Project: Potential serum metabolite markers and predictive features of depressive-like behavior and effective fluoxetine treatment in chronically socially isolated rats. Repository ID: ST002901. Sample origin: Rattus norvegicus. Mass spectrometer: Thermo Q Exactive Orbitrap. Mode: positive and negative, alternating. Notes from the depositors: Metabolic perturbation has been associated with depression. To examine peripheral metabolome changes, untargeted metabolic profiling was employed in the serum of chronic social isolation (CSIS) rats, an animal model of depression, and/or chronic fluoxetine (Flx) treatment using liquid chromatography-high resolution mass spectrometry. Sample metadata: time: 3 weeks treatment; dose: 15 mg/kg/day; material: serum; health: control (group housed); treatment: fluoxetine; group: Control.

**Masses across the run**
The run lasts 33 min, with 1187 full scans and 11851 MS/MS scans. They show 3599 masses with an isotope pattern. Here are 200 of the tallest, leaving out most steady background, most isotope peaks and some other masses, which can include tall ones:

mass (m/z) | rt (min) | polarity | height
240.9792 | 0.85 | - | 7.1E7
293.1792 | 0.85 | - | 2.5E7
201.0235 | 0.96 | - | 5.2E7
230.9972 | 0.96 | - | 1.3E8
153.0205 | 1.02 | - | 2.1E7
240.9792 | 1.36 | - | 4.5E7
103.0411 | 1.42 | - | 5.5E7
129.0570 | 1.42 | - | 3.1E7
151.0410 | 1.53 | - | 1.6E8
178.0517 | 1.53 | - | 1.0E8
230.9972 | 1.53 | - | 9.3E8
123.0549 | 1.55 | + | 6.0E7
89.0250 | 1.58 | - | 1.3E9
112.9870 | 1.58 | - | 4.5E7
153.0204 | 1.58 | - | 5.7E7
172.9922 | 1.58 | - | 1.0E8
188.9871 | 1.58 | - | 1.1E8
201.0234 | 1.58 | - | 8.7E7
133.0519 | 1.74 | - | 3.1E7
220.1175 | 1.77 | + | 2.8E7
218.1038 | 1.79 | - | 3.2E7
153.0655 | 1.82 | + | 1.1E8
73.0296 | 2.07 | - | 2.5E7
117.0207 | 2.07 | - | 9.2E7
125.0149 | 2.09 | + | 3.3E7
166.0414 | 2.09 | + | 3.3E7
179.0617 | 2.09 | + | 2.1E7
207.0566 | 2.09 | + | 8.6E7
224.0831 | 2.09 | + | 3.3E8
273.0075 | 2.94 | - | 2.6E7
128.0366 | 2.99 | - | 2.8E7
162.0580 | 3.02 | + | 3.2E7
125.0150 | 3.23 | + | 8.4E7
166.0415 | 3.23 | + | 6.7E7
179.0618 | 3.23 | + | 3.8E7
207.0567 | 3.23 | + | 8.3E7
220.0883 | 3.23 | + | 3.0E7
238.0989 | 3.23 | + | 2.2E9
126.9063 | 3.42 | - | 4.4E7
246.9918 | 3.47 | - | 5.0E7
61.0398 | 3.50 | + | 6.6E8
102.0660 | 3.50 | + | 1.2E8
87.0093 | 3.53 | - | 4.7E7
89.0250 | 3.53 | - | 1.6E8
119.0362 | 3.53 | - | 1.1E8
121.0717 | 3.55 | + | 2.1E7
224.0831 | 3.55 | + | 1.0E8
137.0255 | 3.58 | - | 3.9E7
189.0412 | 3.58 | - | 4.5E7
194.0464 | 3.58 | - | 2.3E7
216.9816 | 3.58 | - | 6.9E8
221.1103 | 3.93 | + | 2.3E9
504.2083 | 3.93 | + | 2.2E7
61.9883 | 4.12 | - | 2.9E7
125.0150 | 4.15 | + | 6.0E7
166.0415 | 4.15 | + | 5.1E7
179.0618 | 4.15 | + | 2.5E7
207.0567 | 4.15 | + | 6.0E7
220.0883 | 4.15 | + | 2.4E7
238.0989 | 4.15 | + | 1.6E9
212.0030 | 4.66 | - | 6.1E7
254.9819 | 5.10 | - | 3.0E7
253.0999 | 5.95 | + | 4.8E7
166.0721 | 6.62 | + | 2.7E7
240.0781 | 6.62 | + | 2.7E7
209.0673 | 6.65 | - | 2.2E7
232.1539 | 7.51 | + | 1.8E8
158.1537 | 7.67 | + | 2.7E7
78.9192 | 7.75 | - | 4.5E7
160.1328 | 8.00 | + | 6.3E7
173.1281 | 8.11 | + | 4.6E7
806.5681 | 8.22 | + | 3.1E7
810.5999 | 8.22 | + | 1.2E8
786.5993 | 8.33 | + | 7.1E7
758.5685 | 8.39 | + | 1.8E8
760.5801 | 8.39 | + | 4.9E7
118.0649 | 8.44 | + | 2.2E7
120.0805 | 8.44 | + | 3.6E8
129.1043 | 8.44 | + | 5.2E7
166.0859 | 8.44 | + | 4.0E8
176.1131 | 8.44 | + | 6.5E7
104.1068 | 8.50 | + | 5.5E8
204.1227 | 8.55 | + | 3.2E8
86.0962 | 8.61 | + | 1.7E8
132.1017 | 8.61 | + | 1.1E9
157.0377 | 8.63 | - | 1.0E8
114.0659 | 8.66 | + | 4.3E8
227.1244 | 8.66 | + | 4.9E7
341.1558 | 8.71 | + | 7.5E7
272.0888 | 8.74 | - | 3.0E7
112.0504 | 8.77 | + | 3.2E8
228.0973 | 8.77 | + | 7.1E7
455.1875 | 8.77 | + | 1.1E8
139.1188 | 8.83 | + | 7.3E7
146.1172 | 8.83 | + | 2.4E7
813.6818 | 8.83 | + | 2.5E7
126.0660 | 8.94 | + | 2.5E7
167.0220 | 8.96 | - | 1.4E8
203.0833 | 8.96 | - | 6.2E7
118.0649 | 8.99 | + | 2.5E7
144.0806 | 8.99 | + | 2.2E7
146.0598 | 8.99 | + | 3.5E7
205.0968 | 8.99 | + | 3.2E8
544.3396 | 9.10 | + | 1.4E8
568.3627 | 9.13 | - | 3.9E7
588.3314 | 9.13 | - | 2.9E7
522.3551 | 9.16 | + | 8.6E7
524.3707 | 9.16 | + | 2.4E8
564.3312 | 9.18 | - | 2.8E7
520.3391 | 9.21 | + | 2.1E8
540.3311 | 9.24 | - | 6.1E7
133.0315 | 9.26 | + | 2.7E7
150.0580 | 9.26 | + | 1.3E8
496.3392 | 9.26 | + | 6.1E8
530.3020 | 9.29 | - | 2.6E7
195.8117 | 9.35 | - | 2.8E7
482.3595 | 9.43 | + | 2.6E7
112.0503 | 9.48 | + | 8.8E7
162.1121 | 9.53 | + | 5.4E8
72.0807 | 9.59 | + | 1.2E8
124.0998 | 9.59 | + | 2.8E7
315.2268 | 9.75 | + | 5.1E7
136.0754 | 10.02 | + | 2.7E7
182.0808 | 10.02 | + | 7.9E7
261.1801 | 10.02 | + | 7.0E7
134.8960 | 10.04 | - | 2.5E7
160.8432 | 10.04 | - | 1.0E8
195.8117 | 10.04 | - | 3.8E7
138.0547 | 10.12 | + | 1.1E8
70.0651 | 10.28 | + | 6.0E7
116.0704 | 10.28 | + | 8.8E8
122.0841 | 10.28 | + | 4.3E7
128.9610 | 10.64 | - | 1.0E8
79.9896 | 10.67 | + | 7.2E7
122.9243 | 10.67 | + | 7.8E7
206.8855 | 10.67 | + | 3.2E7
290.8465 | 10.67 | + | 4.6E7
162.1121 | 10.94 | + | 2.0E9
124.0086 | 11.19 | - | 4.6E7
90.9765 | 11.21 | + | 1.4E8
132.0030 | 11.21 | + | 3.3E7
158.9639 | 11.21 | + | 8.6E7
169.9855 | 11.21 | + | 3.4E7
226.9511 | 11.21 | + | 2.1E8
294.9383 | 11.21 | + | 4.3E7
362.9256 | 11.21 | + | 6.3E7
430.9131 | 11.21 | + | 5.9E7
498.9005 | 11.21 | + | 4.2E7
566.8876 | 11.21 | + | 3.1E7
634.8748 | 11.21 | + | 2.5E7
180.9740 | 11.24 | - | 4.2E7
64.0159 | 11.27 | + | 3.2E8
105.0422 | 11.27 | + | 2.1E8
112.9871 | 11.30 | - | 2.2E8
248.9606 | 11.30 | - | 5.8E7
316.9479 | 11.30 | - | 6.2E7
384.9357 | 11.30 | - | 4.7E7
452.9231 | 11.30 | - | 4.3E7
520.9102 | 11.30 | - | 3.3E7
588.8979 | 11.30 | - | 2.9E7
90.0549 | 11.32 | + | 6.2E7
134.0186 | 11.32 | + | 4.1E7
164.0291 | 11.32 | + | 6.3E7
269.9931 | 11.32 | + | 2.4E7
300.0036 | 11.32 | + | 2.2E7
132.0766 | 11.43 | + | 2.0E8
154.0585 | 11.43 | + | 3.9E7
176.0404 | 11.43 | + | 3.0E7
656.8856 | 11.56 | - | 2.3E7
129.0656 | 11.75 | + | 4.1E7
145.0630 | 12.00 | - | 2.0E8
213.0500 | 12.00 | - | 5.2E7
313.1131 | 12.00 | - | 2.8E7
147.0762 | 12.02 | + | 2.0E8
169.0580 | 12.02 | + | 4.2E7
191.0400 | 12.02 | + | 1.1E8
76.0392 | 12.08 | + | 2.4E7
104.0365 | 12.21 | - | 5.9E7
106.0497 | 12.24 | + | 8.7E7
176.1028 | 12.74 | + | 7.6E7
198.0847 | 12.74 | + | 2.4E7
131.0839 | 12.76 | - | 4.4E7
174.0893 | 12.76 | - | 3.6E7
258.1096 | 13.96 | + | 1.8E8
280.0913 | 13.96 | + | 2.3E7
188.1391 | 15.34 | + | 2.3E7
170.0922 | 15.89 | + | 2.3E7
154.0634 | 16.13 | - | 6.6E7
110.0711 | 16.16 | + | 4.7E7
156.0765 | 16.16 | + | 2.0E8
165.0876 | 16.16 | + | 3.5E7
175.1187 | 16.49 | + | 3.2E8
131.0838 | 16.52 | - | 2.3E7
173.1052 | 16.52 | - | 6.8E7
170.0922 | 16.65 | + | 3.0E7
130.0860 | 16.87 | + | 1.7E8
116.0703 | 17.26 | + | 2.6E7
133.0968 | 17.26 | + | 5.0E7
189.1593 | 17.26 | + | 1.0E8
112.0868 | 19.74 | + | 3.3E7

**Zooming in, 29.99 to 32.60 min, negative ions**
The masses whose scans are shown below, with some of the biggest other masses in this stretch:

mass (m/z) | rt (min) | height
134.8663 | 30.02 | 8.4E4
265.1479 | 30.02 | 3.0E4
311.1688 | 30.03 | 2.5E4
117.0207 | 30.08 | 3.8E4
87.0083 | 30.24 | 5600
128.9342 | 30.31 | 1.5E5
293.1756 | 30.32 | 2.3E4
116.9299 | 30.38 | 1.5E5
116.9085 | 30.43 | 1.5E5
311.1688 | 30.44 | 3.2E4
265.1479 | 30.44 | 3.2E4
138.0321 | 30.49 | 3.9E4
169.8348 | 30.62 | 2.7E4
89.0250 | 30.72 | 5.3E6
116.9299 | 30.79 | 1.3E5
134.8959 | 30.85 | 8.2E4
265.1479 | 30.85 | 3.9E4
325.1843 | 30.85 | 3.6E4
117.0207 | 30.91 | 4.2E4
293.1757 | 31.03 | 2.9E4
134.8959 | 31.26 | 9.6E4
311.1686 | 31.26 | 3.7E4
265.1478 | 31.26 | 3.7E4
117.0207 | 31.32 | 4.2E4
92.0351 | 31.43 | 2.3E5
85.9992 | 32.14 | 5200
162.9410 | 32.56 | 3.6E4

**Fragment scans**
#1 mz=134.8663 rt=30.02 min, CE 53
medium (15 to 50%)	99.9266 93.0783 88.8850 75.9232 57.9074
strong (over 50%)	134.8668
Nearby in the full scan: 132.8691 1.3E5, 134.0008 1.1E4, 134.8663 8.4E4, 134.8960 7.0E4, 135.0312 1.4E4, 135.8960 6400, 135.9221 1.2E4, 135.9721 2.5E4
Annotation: Likely inorganic or metal-containing ion. Confidence 0.65. The spectrum may be mixed.

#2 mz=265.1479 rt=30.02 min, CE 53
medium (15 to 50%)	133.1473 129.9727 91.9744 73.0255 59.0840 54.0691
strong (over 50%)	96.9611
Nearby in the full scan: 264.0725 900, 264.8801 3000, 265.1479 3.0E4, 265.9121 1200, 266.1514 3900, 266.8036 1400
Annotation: Ion formula probably C12H25O4S-. Some main peaks are unassigned, so the spectrum may be mixed.

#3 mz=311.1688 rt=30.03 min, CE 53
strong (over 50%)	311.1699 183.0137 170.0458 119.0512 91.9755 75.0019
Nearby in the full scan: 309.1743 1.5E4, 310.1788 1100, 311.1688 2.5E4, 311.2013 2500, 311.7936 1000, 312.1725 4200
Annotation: Ion formula probably C17H27O3S-. This scan alone may not settle the call.

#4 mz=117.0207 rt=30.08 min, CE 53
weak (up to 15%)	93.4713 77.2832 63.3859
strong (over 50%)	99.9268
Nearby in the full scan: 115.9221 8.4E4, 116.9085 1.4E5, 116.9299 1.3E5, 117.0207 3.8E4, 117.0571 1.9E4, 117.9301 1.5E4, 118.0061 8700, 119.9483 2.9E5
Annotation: Likely inorganic or metal-containing ion. This scan alone may not settle the call. Confidence 0.78. The spectrum may be mixed.

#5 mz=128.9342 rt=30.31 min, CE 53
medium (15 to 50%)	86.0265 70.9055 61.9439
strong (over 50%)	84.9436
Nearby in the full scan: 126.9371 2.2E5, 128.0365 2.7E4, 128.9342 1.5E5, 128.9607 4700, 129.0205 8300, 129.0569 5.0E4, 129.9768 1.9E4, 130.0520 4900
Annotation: Likely inorganic or metal-containing ion. Confidence 0.65.

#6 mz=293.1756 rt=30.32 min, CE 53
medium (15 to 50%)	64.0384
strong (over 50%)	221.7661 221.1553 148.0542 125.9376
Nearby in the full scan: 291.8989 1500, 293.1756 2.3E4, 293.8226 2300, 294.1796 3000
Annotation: Ion formula probably C17H25O4-. Confidence 0.88.
Annotated peaks:
  m/z 148.0542 C9H8O2-•
  m/z 221.1553 C14H21O2-

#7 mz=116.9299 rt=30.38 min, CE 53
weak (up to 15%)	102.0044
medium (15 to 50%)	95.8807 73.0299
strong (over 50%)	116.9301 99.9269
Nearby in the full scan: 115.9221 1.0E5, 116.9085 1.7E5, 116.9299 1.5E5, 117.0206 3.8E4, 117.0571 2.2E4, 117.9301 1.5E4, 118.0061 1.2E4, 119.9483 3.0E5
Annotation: Likely inorganic or metal-containing ion. Confidence 0.65. The spectrum may be mixed.

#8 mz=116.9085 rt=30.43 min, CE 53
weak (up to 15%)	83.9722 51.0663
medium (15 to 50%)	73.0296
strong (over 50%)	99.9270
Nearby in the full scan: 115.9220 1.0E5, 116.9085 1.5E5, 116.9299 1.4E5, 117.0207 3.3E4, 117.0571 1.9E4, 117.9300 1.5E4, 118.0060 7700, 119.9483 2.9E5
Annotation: Likely inorganic or metal-containing ion. This scan alone may not settle the call. Confidence 0.78. The spectrum may be mixed.

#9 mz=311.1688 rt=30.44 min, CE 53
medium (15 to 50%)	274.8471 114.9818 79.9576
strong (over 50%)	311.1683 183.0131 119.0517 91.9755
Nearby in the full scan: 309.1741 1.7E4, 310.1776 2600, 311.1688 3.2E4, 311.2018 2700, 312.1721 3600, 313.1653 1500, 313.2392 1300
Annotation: Composition C17H27O3S-; not identified further. This scan alone may not settle the call.

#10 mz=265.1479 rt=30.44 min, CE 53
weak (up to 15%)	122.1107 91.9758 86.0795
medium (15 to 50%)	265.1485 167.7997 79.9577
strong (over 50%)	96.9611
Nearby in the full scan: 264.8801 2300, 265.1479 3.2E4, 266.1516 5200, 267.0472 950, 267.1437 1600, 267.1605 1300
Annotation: Ion formula probably C12H25O4S-. Confidence 0.62. Class: Organic sulfuric acids and derivatives.
Annotated peaks:
  m/z 96.9611 HO4S-
  m/z 265.1485 C12H25O4S- (precursor)

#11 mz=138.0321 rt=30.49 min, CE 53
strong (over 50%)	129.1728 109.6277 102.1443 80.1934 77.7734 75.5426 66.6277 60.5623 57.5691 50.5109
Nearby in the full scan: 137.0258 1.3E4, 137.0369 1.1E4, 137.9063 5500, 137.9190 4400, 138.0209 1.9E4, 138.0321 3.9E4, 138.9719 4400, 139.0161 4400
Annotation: Ion formula probably C3H9NO3P-. This scan alone may not settle the call. Some main peaks are unassigned, so the spectrum may be mixed.

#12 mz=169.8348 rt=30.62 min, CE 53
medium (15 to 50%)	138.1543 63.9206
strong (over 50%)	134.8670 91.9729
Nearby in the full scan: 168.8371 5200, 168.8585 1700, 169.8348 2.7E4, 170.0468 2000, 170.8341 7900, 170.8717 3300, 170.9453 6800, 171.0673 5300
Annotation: Likely inorganic or metal-containing ion. Confidence 0.65.

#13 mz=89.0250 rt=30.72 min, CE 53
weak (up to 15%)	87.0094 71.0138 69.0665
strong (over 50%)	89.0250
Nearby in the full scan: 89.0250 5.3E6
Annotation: C3H5O3-; most likely C3H6O3 as [M-H]-. No structure assigned. Confidence 0.72.
Annotated peaks:
  m/z 71.0138 C3H3O2-
  m/z 89.0250 C3H5O3- (precursor)
Possible structures for C3H6O3 [M-H]- (probability):
  Dihydroxyacetone, O=C(CO)CO, p=15%
  Lactic acid, CC(O)C(=O)O, p=4%
  other, p=81%

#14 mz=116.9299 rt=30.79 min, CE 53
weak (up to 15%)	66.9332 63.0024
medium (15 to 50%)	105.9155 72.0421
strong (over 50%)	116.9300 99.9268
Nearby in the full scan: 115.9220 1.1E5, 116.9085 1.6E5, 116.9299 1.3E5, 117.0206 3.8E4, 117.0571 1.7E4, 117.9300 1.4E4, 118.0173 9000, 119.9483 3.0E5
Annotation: Likely inorganic or metal-containing ion. Confidence 0.65. The spectrum may be mixed.

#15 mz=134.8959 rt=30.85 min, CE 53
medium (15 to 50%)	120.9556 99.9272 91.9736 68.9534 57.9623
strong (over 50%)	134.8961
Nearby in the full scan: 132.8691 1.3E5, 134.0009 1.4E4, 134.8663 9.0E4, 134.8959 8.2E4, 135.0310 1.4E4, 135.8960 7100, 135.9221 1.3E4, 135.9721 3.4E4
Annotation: Likely inorganic or metal-containing ion. Confidence 0.65. The spectrum may be mixed.

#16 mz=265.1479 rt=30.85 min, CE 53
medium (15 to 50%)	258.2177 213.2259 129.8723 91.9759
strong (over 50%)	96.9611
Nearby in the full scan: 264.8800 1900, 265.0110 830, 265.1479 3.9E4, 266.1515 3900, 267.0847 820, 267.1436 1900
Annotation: Ion formula probably C12H25O4S-. Confidence 0.52. Class: Organic sulfuric acids and derivatives.
Annotated peaks:
  m/z 96.9611 HO4S-

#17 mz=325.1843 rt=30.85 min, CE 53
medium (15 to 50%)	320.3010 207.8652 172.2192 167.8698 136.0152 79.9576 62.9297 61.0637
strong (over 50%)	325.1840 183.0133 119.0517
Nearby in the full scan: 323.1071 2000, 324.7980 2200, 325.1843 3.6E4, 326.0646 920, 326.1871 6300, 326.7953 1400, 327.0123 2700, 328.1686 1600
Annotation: Ion formula probably C18H29O3S-.

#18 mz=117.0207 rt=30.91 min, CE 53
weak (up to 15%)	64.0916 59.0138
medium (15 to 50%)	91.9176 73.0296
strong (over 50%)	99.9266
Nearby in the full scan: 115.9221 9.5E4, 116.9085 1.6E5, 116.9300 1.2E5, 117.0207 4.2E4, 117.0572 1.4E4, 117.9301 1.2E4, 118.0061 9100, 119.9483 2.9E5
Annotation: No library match. No confident formula. The spectrum may be mixed.

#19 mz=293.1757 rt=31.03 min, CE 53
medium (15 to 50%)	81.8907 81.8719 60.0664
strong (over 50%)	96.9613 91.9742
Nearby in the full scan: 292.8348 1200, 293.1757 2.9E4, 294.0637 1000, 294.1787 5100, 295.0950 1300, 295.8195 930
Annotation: Ion formula probably C17H25O4-. Some main peaks are unassigned, so the spectrum may be mixed.

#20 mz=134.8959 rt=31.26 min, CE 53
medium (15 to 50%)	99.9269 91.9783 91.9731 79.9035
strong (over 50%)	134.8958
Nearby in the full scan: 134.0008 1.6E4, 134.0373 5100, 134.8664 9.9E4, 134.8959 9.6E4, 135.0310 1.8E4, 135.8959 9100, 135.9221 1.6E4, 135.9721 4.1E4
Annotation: Likely inorganic or metal-containing ion. Confidence 0.65. The spectrum may be mixed.

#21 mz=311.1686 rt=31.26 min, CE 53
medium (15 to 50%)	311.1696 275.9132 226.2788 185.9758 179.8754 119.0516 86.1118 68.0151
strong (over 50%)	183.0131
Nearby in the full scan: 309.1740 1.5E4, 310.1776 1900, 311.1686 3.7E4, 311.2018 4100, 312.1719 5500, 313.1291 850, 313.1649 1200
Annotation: C17H27O3S-; most likely C17H28O3S as [M-H]-. No structure assigned. Some main peaks are unassigned, so the spectrum may be mixed.

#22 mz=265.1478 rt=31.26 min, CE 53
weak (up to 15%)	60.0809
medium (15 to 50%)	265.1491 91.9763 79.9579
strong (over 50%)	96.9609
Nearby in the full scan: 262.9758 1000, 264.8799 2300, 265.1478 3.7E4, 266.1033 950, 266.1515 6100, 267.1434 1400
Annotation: Ion formula probably C12H25O4S-. Confidence 0.52. Class: Organic sulfuric acids and derivatives.
Annotated peaks:
  m/z 96.9609 HO4S-
  m/z 265.1491 C12H25O4S- (precursor)

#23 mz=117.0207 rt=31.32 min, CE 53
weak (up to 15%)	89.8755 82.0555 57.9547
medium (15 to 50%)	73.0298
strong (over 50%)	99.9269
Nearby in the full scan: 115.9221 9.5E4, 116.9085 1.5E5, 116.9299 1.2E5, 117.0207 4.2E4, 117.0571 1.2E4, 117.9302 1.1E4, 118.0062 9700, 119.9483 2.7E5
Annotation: Likely inorganic or metal-containing ion. Confidence 0.65. The spectrum may be mixed.

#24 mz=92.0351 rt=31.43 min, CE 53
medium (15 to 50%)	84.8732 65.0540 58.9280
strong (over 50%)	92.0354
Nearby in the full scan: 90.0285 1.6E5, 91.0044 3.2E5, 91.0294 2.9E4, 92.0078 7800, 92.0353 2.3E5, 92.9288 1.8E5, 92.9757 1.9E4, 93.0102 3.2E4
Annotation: Ion formula probably C2H6NO3-.

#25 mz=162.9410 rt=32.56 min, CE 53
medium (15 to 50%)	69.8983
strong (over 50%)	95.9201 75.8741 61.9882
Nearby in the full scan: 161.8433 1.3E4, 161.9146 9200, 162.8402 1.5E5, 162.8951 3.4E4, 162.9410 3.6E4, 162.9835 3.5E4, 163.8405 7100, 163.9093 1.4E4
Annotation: Likely inorganic or metal-containing ion. Confidence 0.65. The spectrum may be mixed.

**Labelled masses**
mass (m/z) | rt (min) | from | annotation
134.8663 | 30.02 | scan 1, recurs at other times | probably an inorganic or metal-containing ion (perhaps background, or a peak's tail)
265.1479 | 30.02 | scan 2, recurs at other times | tentatively C12H25O4S- (the spectrum may be mixed) (perhaps background, or a peak's tail)
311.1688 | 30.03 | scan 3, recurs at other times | tentatively C17H27O3S- (perhaps background, or a peak's tail)
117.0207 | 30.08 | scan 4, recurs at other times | probably an inorganic or metal-containing ion (perhaps background, or a peak's tail)
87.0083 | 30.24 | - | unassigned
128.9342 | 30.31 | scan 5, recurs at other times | probably an inorganic or metal-containing ion (perhaps background, or a peak's tail)
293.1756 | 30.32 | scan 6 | tentatively C17H25O4-
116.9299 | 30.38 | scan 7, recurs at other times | probably an inorganic or metal-containing ion (perhaps background, or a peak's tail)
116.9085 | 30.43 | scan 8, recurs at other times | probably an inorganic or metal-containing ion (perhaps background, or a peak's tail)
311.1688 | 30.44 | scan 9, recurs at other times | probably C17H27O3S- (perhaps background, or a peak's tail)
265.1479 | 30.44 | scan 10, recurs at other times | tentatively C12H25O4S- (perhaps background, or a peak's tail)
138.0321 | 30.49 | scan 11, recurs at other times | tentatively C3H9NO3P- (the spectrum may be mixed) (perhaps background, or a peak's tail)
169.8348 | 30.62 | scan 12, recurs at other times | probably an inorganic or metal-containing ion (perhaps background, or a peak's tail)
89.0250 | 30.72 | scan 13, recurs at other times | probably C3H6O3 [M-H]- (perhaps background, or a peak's tail)
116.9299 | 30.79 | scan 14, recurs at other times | probably an inorganic or metal-containing ion (perhaps background, or a peak's tail)
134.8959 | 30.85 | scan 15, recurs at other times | probably an inorganic or metal-containing ion (perhaps background, or a peak's tail)
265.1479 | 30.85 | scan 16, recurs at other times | tentatively C12H25O4S- (perhaps background, or a peak's tail)
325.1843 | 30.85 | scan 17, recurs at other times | tentatively C18H29O3S- (perhaps background, or a peak's tail)
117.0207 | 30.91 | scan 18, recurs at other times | unassigned (perhaps background, or a peak's tail)
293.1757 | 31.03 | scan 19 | tentatively C17H25O4- (the spectrum may be mixed)
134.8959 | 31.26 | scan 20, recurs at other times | probably an inorganic or metal-containing ion (perhaps background, or a peak's tail)
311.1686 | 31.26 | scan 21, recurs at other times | probably C17H28O3S [M-H]- (the spectrum may be mixed) (perhaps background, or a peak's tail)
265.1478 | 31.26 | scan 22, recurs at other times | tentatively C12H25O4S- (perhaps background, or a peak's tail)
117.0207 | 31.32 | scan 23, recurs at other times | probably an inorganic or metal-containing ion (perhaps background, or a peak's tail)
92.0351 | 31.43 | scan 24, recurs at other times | tentatively C2H6NO3- (perhaps background, or a peak's tail)
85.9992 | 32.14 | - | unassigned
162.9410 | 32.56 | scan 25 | probably an inorganic or metal-containing ion